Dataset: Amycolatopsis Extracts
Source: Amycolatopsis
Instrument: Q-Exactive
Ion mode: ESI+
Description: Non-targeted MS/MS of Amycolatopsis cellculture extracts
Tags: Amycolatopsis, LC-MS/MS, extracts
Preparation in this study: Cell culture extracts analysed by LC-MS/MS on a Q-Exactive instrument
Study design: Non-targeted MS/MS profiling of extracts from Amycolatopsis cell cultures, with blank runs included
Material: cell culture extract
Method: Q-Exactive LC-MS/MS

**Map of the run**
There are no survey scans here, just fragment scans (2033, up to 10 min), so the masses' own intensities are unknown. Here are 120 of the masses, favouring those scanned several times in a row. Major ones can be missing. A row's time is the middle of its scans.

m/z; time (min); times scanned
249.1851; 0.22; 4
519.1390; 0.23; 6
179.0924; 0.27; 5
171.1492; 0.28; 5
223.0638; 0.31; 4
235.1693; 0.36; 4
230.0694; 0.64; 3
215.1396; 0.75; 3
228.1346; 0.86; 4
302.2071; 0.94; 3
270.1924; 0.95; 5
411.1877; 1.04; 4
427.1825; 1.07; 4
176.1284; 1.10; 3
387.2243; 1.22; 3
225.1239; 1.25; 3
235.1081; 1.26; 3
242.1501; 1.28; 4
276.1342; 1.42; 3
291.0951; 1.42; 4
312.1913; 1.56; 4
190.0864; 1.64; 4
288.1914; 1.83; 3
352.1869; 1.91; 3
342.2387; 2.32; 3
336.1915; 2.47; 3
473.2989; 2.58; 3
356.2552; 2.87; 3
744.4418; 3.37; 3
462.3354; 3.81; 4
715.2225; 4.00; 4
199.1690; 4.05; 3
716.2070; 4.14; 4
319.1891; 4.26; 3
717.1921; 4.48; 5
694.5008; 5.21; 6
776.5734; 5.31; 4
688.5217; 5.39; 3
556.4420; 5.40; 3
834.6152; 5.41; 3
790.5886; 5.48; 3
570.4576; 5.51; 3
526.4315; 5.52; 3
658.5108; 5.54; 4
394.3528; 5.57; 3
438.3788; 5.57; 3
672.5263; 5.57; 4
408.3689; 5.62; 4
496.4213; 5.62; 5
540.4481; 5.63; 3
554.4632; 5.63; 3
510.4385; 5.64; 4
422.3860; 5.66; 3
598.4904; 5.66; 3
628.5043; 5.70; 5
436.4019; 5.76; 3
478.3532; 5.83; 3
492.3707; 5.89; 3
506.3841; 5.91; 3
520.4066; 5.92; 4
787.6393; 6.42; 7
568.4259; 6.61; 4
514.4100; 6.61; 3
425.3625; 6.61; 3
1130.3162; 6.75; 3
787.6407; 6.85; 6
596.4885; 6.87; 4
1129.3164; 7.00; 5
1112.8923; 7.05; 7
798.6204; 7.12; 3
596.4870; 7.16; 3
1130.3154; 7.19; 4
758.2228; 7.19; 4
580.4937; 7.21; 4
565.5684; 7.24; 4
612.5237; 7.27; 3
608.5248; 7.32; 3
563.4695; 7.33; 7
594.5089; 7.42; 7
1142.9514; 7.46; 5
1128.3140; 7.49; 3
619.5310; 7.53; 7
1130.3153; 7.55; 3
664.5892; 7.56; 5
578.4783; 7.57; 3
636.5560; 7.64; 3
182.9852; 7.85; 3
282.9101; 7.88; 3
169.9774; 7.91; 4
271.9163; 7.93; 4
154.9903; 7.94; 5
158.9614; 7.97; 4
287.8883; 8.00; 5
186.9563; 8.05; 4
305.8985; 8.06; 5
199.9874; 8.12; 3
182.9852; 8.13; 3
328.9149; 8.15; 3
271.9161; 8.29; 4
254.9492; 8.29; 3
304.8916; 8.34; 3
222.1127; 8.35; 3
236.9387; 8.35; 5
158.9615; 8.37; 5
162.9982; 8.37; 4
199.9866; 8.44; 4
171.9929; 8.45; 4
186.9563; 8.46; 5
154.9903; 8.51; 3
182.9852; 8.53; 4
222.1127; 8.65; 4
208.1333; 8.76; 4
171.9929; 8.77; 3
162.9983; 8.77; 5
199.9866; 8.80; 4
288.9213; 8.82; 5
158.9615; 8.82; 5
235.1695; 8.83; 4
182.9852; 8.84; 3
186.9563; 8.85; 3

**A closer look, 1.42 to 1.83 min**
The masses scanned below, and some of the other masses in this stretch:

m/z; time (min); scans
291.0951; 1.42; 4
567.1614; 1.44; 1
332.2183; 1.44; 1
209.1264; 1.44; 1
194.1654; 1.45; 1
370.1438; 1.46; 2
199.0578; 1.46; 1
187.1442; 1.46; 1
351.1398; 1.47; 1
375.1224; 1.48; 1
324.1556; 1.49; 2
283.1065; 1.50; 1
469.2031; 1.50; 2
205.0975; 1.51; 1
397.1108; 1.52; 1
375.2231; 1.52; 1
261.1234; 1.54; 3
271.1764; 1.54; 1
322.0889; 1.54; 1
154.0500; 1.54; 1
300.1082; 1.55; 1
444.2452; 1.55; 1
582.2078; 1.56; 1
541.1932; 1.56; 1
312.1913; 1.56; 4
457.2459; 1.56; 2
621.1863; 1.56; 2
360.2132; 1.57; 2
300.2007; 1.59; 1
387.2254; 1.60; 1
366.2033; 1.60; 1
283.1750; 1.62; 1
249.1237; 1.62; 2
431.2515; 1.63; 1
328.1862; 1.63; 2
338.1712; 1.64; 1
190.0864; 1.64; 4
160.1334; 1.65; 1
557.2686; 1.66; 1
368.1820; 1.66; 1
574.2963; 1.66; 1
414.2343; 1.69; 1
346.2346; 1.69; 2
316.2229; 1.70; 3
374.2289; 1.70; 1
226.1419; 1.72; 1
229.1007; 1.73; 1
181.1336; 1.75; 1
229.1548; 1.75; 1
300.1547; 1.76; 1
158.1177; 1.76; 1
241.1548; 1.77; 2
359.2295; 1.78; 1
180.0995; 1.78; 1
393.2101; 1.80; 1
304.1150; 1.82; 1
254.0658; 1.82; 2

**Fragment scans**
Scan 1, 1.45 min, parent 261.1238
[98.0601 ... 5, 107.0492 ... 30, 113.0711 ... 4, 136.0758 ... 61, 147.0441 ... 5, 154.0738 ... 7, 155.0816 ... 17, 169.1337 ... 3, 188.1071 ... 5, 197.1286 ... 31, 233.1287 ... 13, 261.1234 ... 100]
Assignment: Level 3: C14H16N2O3 | [M+H]+ | cyclo(tyrosyl-prolyl) or isomer | O=C1NC(Cc2ccc(O)cc2)C(=O)N2CCCC12. (Carboxylic acids and derivatives).
Fragment ions:
98.0601 C5H8NO+
107.0492 C7H7O+
113.0711 C5H9N2O+
136.0758 C8H10NO+
147.0441 C9H7O2+
154.0738 C7H10N2O2+•
155.0816 C7H11N2O2+
188.1071 C12H14NO+ loss of C2H3NO2
233.1287 C13H17N2O2+ loss of CO
261.1234 C14H17N2O3+ precursor

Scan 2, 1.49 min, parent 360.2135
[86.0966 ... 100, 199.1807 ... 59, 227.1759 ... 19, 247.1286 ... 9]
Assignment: Ion C16H30N3O6+, likely [M+H]+ of C16H29N3O6; structure open. Confidence 0.99.
Fragment ions:
86.0966 C5H12N+
199.1807 C11H23N2O+
227.1759 C12H23N2O2+
247.1286 C10H19N2O5+
Chance of each structure for C16H29N3O6 [M+H]+:
Ile-Ile-Asp, CCC(C)C(N)C(=O)NC(C(=O)NC(CC(=O)O)C(=O)O)C(C)CC, p=0.11
Ile-Leu-Asp, CCC(C)C(N)C(=O)NC(CC(C)C)C(=O)NC(CC(=O)O)C(=O)O, p=0.09
Leu-Ile-Asp, CCC(C)C(NC(=O)C(N)CC(C)C)C(=O)NC(CC(=O)O)C(=O)O, p=0.08
Leu-Leu-Asp, CC(C)CC(N)C(=O)NC(CC(C)C)C(=O)NC(CC(=O)O)C(=O)O, p=0.06
other, p=0.66

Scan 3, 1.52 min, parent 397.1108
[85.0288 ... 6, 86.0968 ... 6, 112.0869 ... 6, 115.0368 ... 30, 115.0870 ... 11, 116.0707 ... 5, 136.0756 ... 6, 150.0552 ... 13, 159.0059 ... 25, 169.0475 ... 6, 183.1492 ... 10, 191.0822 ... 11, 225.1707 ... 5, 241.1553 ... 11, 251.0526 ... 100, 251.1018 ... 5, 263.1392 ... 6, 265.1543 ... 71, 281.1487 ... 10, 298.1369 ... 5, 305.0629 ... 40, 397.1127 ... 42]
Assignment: Losses from the precursor: C6H10O4 to 251.0526. Small ions: 115.0870 C5H11N2O+, 112.0869 C5H10N3+, 86.0968 C5H12N+, 85.0288 C4H5O2+. No confident formula. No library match.

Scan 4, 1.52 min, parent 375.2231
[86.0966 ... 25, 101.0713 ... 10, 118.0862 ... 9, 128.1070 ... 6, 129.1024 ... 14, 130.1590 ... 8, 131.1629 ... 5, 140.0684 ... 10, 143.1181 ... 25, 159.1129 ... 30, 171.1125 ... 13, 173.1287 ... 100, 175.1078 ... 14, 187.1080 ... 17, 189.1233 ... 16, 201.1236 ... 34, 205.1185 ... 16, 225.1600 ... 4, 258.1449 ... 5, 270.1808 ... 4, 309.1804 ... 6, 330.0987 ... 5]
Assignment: Ion formula probably C16H31N4O6+. Confidence 0.73.
Fragment ions:
86.0966 C5H12N+
101.0713 C4H9N2O+
118.0862 C5H12NO2+
128.1070 C7H14NO+
129.1024 C6H13N2O+
130.1590 C8H20N+
143.1181 C7H15N2O+
159.1129 C7H15N2O2+
171.1125 C8H15N2O2+
173.1287 C8H17N2O2+
175.1078 C7H15N2O3+
187.1080 C8H15N2O3+
189.1233 C8H17N2O3+
201.1236 C9H17N2O3+
205.1185 C8H17N2O4+
225.1600 C12H21N2O2+
258.1449 C11H20N3O4+
270.1808 C13H24N3O3+

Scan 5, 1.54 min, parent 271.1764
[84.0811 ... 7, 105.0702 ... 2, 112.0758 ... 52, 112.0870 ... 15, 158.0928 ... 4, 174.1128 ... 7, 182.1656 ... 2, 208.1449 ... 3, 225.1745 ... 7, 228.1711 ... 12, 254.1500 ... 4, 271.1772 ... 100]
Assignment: Ion formula probably C12H23N4O3+. Confidence 0.79.
Fragment ions:
84.0811 C5H10N+
105.0702 C8H9+
112.0758 C6H10NO+
112.0870 C5H10N3+
158.0928 C6H12N3O2+
174.1128 C8H16NO3+ loss of C4H7N3
182.1656 C10H20N3+ loss of C2H3NO3
208.1449 C11H18N3O+ loss of CH5NO2
228.1711 C11H22N3O2+ loss of HNCO
254.1500 C12H20N3O3+ loss of NH3
271.1772 C12H23N4O3+ precursor

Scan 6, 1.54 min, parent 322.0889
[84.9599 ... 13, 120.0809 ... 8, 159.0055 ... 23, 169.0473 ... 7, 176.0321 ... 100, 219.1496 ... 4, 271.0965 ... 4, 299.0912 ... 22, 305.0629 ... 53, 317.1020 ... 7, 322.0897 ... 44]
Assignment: Ion C13H17NNaO7+, likely [M+Na]+ of C13H17NO7; structure open. Confidence 0.91. Class: Organooxygen compounds. Another ion of the same compound would help confirm this.
Fragment ions:
120.0809 C8H10N+
159.0055 C7H4NaO3+
169.0473 C6H10NaO4+
176.0321 C7H7NNaO3+
305.0629 C13H14NaO7+ loss of NH3
322.0897 C13H17NNaO7+ precursor

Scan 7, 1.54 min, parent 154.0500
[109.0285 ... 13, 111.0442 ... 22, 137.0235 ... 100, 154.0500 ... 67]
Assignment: Ion formula C7H8NO3+; adduct and structure open. Confidence 1.00. Class: Benzene and substituted derivatives.
Fragment ions:
109.0285 C6H5O2+ loss of CH3NO
111.0442 C6H7O2+ loss of HNCO
137.0235 C7H5O3+ loss of NH3
154.0500 C7H8NO3+ precursor

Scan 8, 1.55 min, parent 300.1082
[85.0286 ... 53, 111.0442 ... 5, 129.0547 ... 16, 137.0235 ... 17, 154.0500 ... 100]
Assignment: Ion C13H18NO7+, likely [M+H]+ of C13H17NO7; structure open. Confidence 0.99. Class: Organooxygen compounds.
Fragment ions:
85.0286 C4H5O2+
111.0442 C6H7O2+
129.0547 C6H9O3+
137.0235 C7H5O3+
154.0500 C7H8NO3+

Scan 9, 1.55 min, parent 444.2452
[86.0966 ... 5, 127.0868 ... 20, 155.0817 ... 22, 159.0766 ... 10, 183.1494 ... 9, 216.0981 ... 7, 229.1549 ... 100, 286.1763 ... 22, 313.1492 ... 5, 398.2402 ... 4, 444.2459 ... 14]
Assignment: Ion C19H34N5O7+, likely [M+H]+ of C19H33N5O7; structure open. Confidence 0.99. Class: Polypeptides.
Fragment ions:
86.0966 C5H12N+
127.0868 C6H11N2O+
155.0817 C7H11N2O2+
159.0766 C6H11N2O3+
183.1494 C10H19N2O+
216.0981 C8H14N3O4+
229.1549 C11H21N2O3+
286.1763 C13H24N3O4+
313.1492 C13H21N4O5+
398.2402 C18H32N5O5+ loss of CH2O2
444.2459 C19H34N5O7+ precursor
Chance of each structure for C19H33N5O7 [M+H]+:
CC(C)CC(NC(=O)C1CCCN1C(=O)CNC(=O)CNC(=O)C(N)C(C)O)C(=O)O (in silico), p=0.07
CCC(C)C(NC(=O)C1CCCN1C(=O)CNC(=O)CNC(=O)C(N)C(C)O)C(=O)O (in silico), p=0.05
CCC(C)C(NC(=O)C1CCCN1C(=O)CNC(=O)C(C)NC(=O)C(N)CO)C(=O)O (in silico), p=0.04
other, p=0.84

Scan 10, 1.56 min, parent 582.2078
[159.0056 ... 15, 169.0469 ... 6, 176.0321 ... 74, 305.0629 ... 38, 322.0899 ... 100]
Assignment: Ranked ion formulas (unconfirmed): C25H38NNaO11P+, score 0.12. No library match.

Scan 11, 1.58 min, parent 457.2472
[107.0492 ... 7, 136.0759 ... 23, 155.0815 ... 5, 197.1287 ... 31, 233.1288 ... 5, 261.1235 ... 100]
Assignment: Tentatively Mabetailiamide, CC(C)C1NC(=O)C2CCCN2C(=O)C(Cc2ccc(O)cc2)NC(=O)C2CCCN2C1=O or a related isomer (C24H32N4O5, [M+H]+). Confidence 0.59.
Fragment ions:
107.0492 C7H7O+
136.0759 C8H10NO+
155.0815 C7H11N2O2+
197.1287 C10H17N2O2+
233.1288 C13H17N2O2+
261.1235 C14H17N2O3+

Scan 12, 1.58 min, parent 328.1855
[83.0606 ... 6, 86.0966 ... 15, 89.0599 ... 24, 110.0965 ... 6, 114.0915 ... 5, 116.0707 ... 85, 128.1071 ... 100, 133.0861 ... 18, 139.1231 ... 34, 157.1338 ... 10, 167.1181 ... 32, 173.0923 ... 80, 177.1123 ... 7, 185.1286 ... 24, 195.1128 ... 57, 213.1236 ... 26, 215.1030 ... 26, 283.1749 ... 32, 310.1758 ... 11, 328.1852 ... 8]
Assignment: Ion C15H26N3O5+, likely [M+H]+ of C15H25N3O5; structure open. Confidence 0.96.
Fragment ions:
83.0606 C4H7N2+
86.0966 C5H12N+
89.0599 C4H9O2+
110.0965 C7H12N+
114.0915 C6H12NO+
116.0707 C5H10NO2+
128.1071 C7H14NO+
133.0861 C6H13O3+
139.1231 C8H15N2+
157.1338 C8H17N2O+
167.1181 C9H15N2O+
173.0923 C7H13N2O3+
177.1123 C8H17O4+
185.1286 C9H17N2O2+
195.1128 C10H15N2O2+
213.1236 C10H17N2O3+
215.1030 C9H15N2O4+
310.1758 C15H24N3O4+ loss of H2O
328.1852 C15H26N3O5+ precursor

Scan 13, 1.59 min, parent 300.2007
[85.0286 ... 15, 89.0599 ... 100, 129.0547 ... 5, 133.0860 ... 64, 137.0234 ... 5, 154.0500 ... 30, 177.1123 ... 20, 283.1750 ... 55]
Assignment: Hexaethylene glycol, OCCOCCOCCOCCOCCOCCO; C12H26O7, [M+NH4]+. No standard was run. Confidence 0.92.
Fragment ions:
85.0286 C4H5O2+
89.0599 C4H9O2+ (*CCOCCO)
129.0547 C6H9O3+
133.0860 C6H13O3+ (*CCOCCOCCO)
283.1750 C12H27O7+ loss of NH3
Chance of each structure for C12H26O7 [M+NH4]+:
Hexaethylene glycol, OCCOCCOCCOCCOCCOCCO, p=0.92
other, p=0.08

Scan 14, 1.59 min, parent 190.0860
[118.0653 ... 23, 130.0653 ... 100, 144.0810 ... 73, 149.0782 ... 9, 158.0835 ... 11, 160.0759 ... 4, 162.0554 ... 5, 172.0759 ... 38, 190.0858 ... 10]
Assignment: Ion C11H12NO2+, likely [M+H]+ of C11H11NO2; structure open. Confidence 0.90. Class: Indoles and derivatives.
Fragment ions:
118.0653 C8H8N+ loss of C3H4O2
130.0653 C9H8N+ loss of C2H4O2
144.0810 C10H10N+ loss of CH2O2
160.0759 C10H10NO+ loss of CH2O
162.0554 C9H8NO2+ loss of C2H4
172.0759 C11H10NO+ loss of H2O
190.0858 C11H12NO2+ precursor
Chance of each structure for C11H11NO2 [M+H]+:
2-hydroxy-3-(1H-indol-3-yl)propanal, O=CC(O)Cc1c[nH]c2ccccc12, p=0.25
2-hydroxy-3-(1H-indol-2-yl)propanal, O=CC(O)Cc1cc2ccccc2[nH]1, p=0.05
other, p=0.70

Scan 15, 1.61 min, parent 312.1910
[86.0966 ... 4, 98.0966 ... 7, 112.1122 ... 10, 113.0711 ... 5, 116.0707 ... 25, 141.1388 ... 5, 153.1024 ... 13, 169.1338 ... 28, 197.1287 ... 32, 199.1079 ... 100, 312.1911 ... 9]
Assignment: Ion C15H26N3O4+, likely [M+H]+ of C15H25N3O4; structure open. Confidence 0.87. Class: Carboxylic acids and derivatives.
Fragment ions:
86.0966 C5H12N+
98.0966 C6H12N+
112.1122 C7H14N+
113.0711 C5H9N2O+
116.0707 C5H10NO2+
141.1388 C8H17N2+
153.1024 C8H13N2O+
169.1338 C9H17N2O+
197.1287 C10H17N2O2+
199.1079 C9H15N2O3+
312.1911 C15H26N3O4+ precursor
Chance of each structure for C15H25N3O4 [M+H]+:
CC(C)CC1NC(C)N(CC(=O)N2CCCC2C(=O)O)C1=O (in silico), p=0.14
CC=C(NC(=O)C(N)CC(C)C)C(=O)N1CCCC1C(=O)O (in silico), p=0.03
other, p=0.83

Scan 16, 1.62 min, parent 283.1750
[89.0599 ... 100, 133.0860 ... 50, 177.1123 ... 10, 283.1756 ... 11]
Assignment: Appears at about the same time as scan 13, and together they fit one molecule, C12H26O7, as [M+NH4]+ there and [M+H]+ here. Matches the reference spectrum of Hexaethylene glycol. Formula C12H26O7, ion [M+H]+, structure C(CO)OCCOCCOCCOCCOCCO. (Organic oxygen compounds > Organooxygen compounds).
Fragment ions:
89.0599 C4H9O2+ (*CCOCCO)
133.0860 C6H13O3+ (*CCOCCOCCO)
177.1123 C8H17O4+ (*CCOCCOCCOCCO)
283.1756 C12H27O7+ precursor

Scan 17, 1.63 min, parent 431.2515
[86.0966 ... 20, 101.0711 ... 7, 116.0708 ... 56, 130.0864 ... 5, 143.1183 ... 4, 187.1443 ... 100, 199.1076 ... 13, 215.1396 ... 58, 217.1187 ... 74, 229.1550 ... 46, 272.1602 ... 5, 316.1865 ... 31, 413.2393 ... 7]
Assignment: Ion C19H35N4O7+, likely [M+H]+ of C19H34N4O7; structure open. Confidence 0.97.
Fragment ions:
86.0966 C5H12N+
101.0711 C4H9N2O+
116.0708 C5H10NO2+
130.0864 C6H12NO2+
143.1183 C7H15N2O+
187.1443 C9H19N2O2+
199.1076 C9H15N2O3+
215.1396 C10H19N2O3+
217.1187 C9H17N2O4+
229.1550 C11H21N2O3+
272.1602 C12H22N3O4+
316.1865 C14H26N3O5+
413.2393 C19H33N4O6+ loss of H2O
Chance of each structure for C19H34N4O7 [M+H]+:
CC(C)CC(NC(=O)C(N)C(C)O)C(=O)NC(C(=O)N1CCCC1C(=O)O)C(C)O (in silico), p=0.14
CCC(C)C(NC(=O)C(N)C(C)O)C(=O)NC(C(=O)N1CCCC1C(=O)O)C(C)O (in silico), p=0.06
other, p=0.80

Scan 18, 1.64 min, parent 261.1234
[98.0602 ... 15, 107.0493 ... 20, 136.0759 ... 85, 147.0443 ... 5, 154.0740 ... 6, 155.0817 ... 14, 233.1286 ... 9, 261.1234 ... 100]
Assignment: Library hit: cyclo(tyrosyl-prolyl); C14H16N2O3; [M+H]+; O=C1NC(Cc2ccc(O)cc2)C(=O)N2CCCC12. Class: Carboxylic acids and derivatives.
Fragment ions:
98.0602 C5H8NO+
107.0493 C7H7O+ hydroxybenzyl
136.0759 C8H10NO+ tyrosine immonium
147.0443 C9H7O2+
155.0817 C7H11N2O2+ (*C1NC(=O)C2CCCN2C1=O)
233.1286 C13H17N2O2+ loss of CO
261.1234 C14H17N2O3+ precursor

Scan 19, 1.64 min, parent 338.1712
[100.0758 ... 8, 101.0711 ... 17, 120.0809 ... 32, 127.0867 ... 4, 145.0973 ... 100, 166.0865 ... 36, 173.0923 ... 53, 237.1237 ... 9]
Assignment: Tentatively Thr-Ala-Phe, CC(NC(=O)C(N)C(C)O)C(=O)NC(Cc1ccccc1)C(=O)O or a related isomer (C16H23N3O5, [M+H]+). Confidence 0.51.
Fragment ions:
100.0758 C5H10NO+
101.0711 C4H9N2O+
120.0809 C8H10N+
127.0867 C6H11N2O+
145.0973 C6H13N2O2+
166.0865 C9H12NO2+
173.0923 C7H13N2O3+
237.1237 C12H17N2O3+
Chance of each structure for C16H23N3O5 [M+H]+:
Thr-Ala-Phe, CC(NC(=O)C(N)C(C)O)C(=O)NC(Cc1ccccc1)C(=O)O, p=0.27
Ala-Thr-Phe, CC(N)C(=O)NC(C(=O)NC(Cc1ccccc1)C(=O)O)C(C)O, p=0.05
other, p=0.68

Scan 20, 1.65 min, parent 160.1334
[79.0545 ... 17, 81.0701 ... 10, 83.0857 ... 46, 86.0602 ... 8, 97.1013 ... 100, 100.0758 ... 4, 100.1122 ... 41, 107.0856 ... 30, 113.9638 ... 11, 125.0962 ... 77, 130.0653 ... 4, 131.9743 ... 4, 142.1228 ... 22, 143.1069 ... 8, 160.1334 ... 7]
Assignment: Ion formula C8H18NO2+; adduct and structure open. Confidence 1.00.
Fragment ions:
79.0545 C6H7+
81.0701 C6H9+
83.0857 C6H11+ loss of C2H7NO2
86.0602 C4H8NO+ loss of C4H10O
97.1013 C7H13+ loss of CH5NO2
100.0758 C5H10NO+ loss of C3H8O
100.1122 C6H14N+ loss of C2H4O2
107.0856 C8H11+ loss of 2 H2O + NH3
125.0962 C8H13O+ loss of H2O + NH3
142.1228 C8H16NO+ loss of H2O
143.1069 C8H15O2+ loss of NH3
160.1334 C8H18NO2+ precursor

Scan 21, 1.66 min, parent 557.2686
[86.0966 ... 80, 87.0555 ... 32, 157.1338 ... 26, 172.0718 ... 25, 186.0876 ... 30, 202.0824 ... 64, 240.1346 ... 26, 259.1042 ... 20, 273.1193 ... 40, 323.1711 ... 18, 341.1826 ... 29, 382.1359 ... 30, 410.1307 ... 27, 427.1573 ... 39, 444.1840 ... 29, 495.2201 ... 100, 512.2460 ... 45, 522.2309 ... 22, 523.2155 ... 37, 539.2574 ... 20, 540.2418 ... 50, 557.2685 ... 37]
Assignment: Ion C22H37N8O9+, likely [M+H]+ of C22H36N8O9; structure open. Confidence 1.00.
Fragment ions:
86.0966 C5H12N+
87.0555 C3H7N2O+
157.1338 C8H17N2O+
172.0718 C6H10N3O3+
186.0876 C7H12N3O3+
202.0824 C7H12N3O4+
240.1346 C11H18N3O3+
382.1359 C15H20N5O7+
410.1307 C16H20N5O8+
427.1573 C16H23N6O8+
444.1840 C16H26N7O8+
495.2201 C21H31N6O8+ loss of CH6N2O
512.2460 C21H34N7O8+ loss of CH3NO
522.2309 C22H32N7O8+ loss of H2O + NH3
539.2574 C22H35N8O8+ loss of H2O
540.2418 C22H34N7O9+ loss of NH3
557.2685 C22H37N8O9+ precursor

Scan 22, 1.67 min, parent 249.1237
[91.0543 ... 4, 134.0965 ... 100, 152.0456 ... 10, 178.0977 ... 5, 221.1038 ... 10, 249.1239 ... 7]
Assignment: Ion C13H17N2O3+, likely [M+H]+ of C13H16N2O3; structure open. Confidence 0.72.
Fragment ions:
91.0543 C7H7+
134.0965 C9H12N+
221.1038 C12H15NO3+•
249.1239 C13H17N2O3+ precursor

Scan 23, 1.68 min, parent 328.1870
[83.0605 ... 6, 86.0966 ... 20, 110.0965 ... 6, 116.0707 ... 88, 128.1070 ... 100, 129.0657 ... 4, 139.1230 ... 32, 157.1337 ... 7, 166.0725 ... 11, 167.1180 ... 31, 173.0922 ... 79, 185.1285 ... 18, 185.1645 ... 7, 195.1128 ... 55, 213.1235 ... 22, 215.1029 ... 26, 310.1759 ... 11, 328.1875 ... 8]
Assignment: Ion C15H26N3O5+, likely [M+H]+ of C15H25N3O5; structure open. Confidence 0.97.
Fragment ions:
83.0605 C4H7N2+
86.0966 C5H12N+
110.0965 C7H12N+
116.0707 C5H10NO2+
128.1070 C7H14NO+
129.0657 C5H9N2O2+
139.1230 C8H15N2+
157.1337 C8H17N2O+
167.1180 C9H15N2O+
173.0922 C7H13N2O3+
185.1285 C9H17N2O2+
185.1645 C10H21N2O+
195.1128 C10H15N2O2+
213.1235 C10H17N2O3+
215.1029 C9H15N2O4+
310.1759 C15H24N3O4+ loss of H2O
328.1875 C15H26N3O5+ precursor

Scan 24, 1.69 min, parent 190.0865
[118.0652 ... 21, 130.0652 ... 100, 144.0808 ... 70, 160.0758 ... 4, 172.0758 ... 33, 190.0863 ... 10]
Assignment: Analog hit: Indolelactic acid | O=C(O)C(O)Cc1c[nH]c2ccccc12 | [M+H]+ | delta -15.9949 | -O. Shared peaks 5, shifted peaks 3. Likely C11H11NO2, observed as [M+H]+. The formula is firmer than the structure.
Fragment ions:
118.0652 C8H8N+ loss of C3H4O2
130.0652 C9H8N+ loss of C2H4O2
144.0808 C10H10N+ loss of CH2O2
160.0758 C10H10NO+ loss of CH2O
172.0758 C11H10NO+ loss of H2O
190.0863 C11H12NO2+ precursor

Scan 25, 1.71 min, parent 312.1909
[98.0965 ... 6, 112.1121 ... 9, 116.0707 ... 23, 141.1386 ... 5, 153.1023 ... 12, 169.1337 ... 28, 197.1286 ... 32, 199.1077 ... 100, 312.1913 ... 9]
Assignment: Ion C15H26N3O4+, likely [M+H]+ of C15H25N3O4; structure open. Confidence 0.87. Class: Carboxylic acids and derivatives.
Fragment ions:
98.0965 C6H12N+
112.1121 C7H14N+
116.0707 C5H10NO2+
141.1386 C8H17N2+
153.1023 C8H13N2O+
169.1337 C9H17N2O+
197.1286 C10H17N2O2+
199.1077 C9H15N2O3+
312.1913 C15H26N3O4+ precursor
Chance of each structure for C15H25N3O4 [M+H]+:
CC(C)CC1NC(C)N(CC(=O)N2CCCC2C(=O)O)C1=O (in silico), p=0.14
CC=C(NC(=O)C(N)CC(C)C)C(=O)N1CCCC1C(=O)O (in silico), p=0.03
other, p=0.83

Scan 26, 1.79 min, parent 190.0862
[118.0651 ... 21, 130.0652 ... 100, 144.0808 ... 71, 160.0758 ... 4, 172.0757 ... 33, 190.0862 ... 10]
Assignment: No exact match. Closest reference: Indolelactic acid, O=C(O)C(O)Cc1c[nH]c2ccccc12 ([M+H]+ 206.0812), shifted by -15.9949 (-O). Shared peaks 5, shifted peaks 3. So [M+H]+ of C11H11NO2. The formula is firmer than the structure.
Fragment ions:
118.0651 C8H8N+ loss of C3H4O2
130.0652 C9H8N+ loss of C2H4O2
144.0808 C10H10N+ loss of CH2O2
160.0758 C10H10NO+ loss of CH2O
172.0757 C11H10NO+ loss of H2O
190.0862 C11H12NO2+ precursor

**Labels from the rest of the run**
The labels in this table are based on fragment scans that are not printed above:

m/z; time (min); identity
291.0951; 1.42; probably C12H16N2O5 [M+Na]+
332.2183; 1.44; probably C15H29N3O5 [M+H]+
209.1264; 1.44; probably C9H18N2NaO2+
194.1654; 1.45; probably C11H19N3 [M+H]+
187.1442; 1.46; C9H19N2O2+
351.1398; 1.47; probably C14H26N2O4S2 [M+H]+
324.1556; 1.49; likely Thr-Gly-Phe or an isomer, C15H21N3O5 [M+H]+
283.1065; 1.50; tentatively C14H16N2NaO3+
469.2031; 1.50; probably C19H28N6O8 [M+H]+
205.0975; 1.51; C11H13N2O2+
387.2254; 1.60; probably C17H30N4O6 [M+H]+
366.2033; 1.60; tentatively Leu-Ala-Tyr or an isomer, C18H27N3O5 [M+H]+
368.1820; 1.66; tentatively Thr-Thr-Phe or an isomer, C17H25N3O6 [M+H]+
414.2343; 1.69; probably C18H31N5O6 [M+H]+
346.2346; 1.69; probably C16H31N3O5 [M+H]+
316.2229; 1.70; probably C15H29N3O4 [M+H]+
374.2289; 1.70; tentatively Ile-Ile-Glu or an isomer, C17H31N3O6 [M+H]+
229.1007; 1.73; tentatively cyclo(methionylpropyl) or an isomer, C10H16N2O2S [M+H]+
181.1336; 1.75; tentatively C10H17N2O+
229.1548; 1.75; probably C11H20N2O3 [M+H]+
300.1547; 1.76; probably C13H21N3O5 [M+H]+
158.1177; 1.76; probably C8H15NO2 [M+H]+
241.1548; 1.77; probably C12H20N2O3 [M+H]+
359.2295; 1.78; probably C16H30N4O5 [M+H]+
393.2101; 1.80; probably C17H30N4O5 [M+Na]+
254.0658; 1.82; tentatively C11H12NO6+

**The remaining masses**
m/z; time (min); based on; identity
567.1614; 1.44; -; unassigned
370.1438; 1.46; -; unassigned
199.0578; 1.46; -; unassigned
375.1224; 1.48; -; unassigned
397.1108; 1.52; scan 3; unassigned
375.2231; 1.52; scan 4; tentatively C16H31N4O6+
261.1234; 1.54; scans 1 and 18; putatively cyclo(tyrosyl-prolyl), C14H16N2O3 [M+H]+
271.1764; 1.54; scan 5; tentatively C12H23N4O3+
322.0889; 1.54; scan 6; probably C13H17NO7 [M+Na]+
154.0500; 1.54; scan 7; C7H8NO3+
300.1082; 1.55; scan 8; probably C13H17NO7 [M+H]+
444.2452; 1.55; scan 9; probably C19H33N5O7 [M+H]+
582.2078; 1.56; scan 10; unassigned
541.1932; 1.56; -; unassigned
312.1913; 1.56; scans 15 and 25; probably C15H25N3O4 [M+H]+
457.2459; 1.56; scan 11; tentatively Mabetailiamide or an isomer, C24H32N4O5 [M+H]+
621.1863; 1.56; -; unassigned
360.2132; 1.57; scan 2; probably C16H29N3O6 [M+H]+
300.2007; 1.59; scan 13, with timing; probably [M+NH4]+ of the molecule that gives 283.1750 (putatively Hexaethylene glycol), usually a lab contaminant
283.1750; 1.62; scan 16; putatively Hexaethylene glycol, C12H26O7 [M+H]+, usually a lab contaminant
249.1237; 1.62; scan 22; probably C13H16N2O3 [M+H]+
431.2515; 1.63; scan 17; probably C19H34N4O7 [M+H]+
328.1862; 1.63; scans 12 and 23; probably C15H25N3O5 [M+H]+
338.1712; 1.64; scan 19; tentatively Thr-Ala-Phe or an isomer, C16H23N3O5 [M+H]+
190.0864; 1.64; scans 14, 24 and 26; probably C11H11NO2 [M+H]+
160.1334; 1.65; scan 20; C8H18NO2+
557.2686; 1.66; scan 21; probably C22H36N8O9 [M+H]+
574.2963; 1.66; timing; probably [M+NH4]+ of the molecule that gives 557.2686 (C22H36N8O9)
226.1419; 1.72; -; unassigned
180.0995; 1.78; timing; probably [M+Na]+ of the molecule that gives 158.1177 (C8H15NO2)
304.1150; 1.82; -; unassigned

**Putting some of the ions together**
- At 1.62 min, 2 masses probably come from one molecule, putatively Hexaethylene glycol (C12H26O7), usually a lab contaminant: 283.1750 [M+H]+ and 300.2007 [M+NH4]+.
- At 1.66 min, 2 masses probably come from one molecule, C22H36N8O9: 557.2686 [M+H]+ and 574.2963 [M+NH4]+.
- At 1.76 min, 2 masses probably come from one molecule, C8H15NO2: 158.1177 [M+H]+ and 180.0995 [M+Na]+.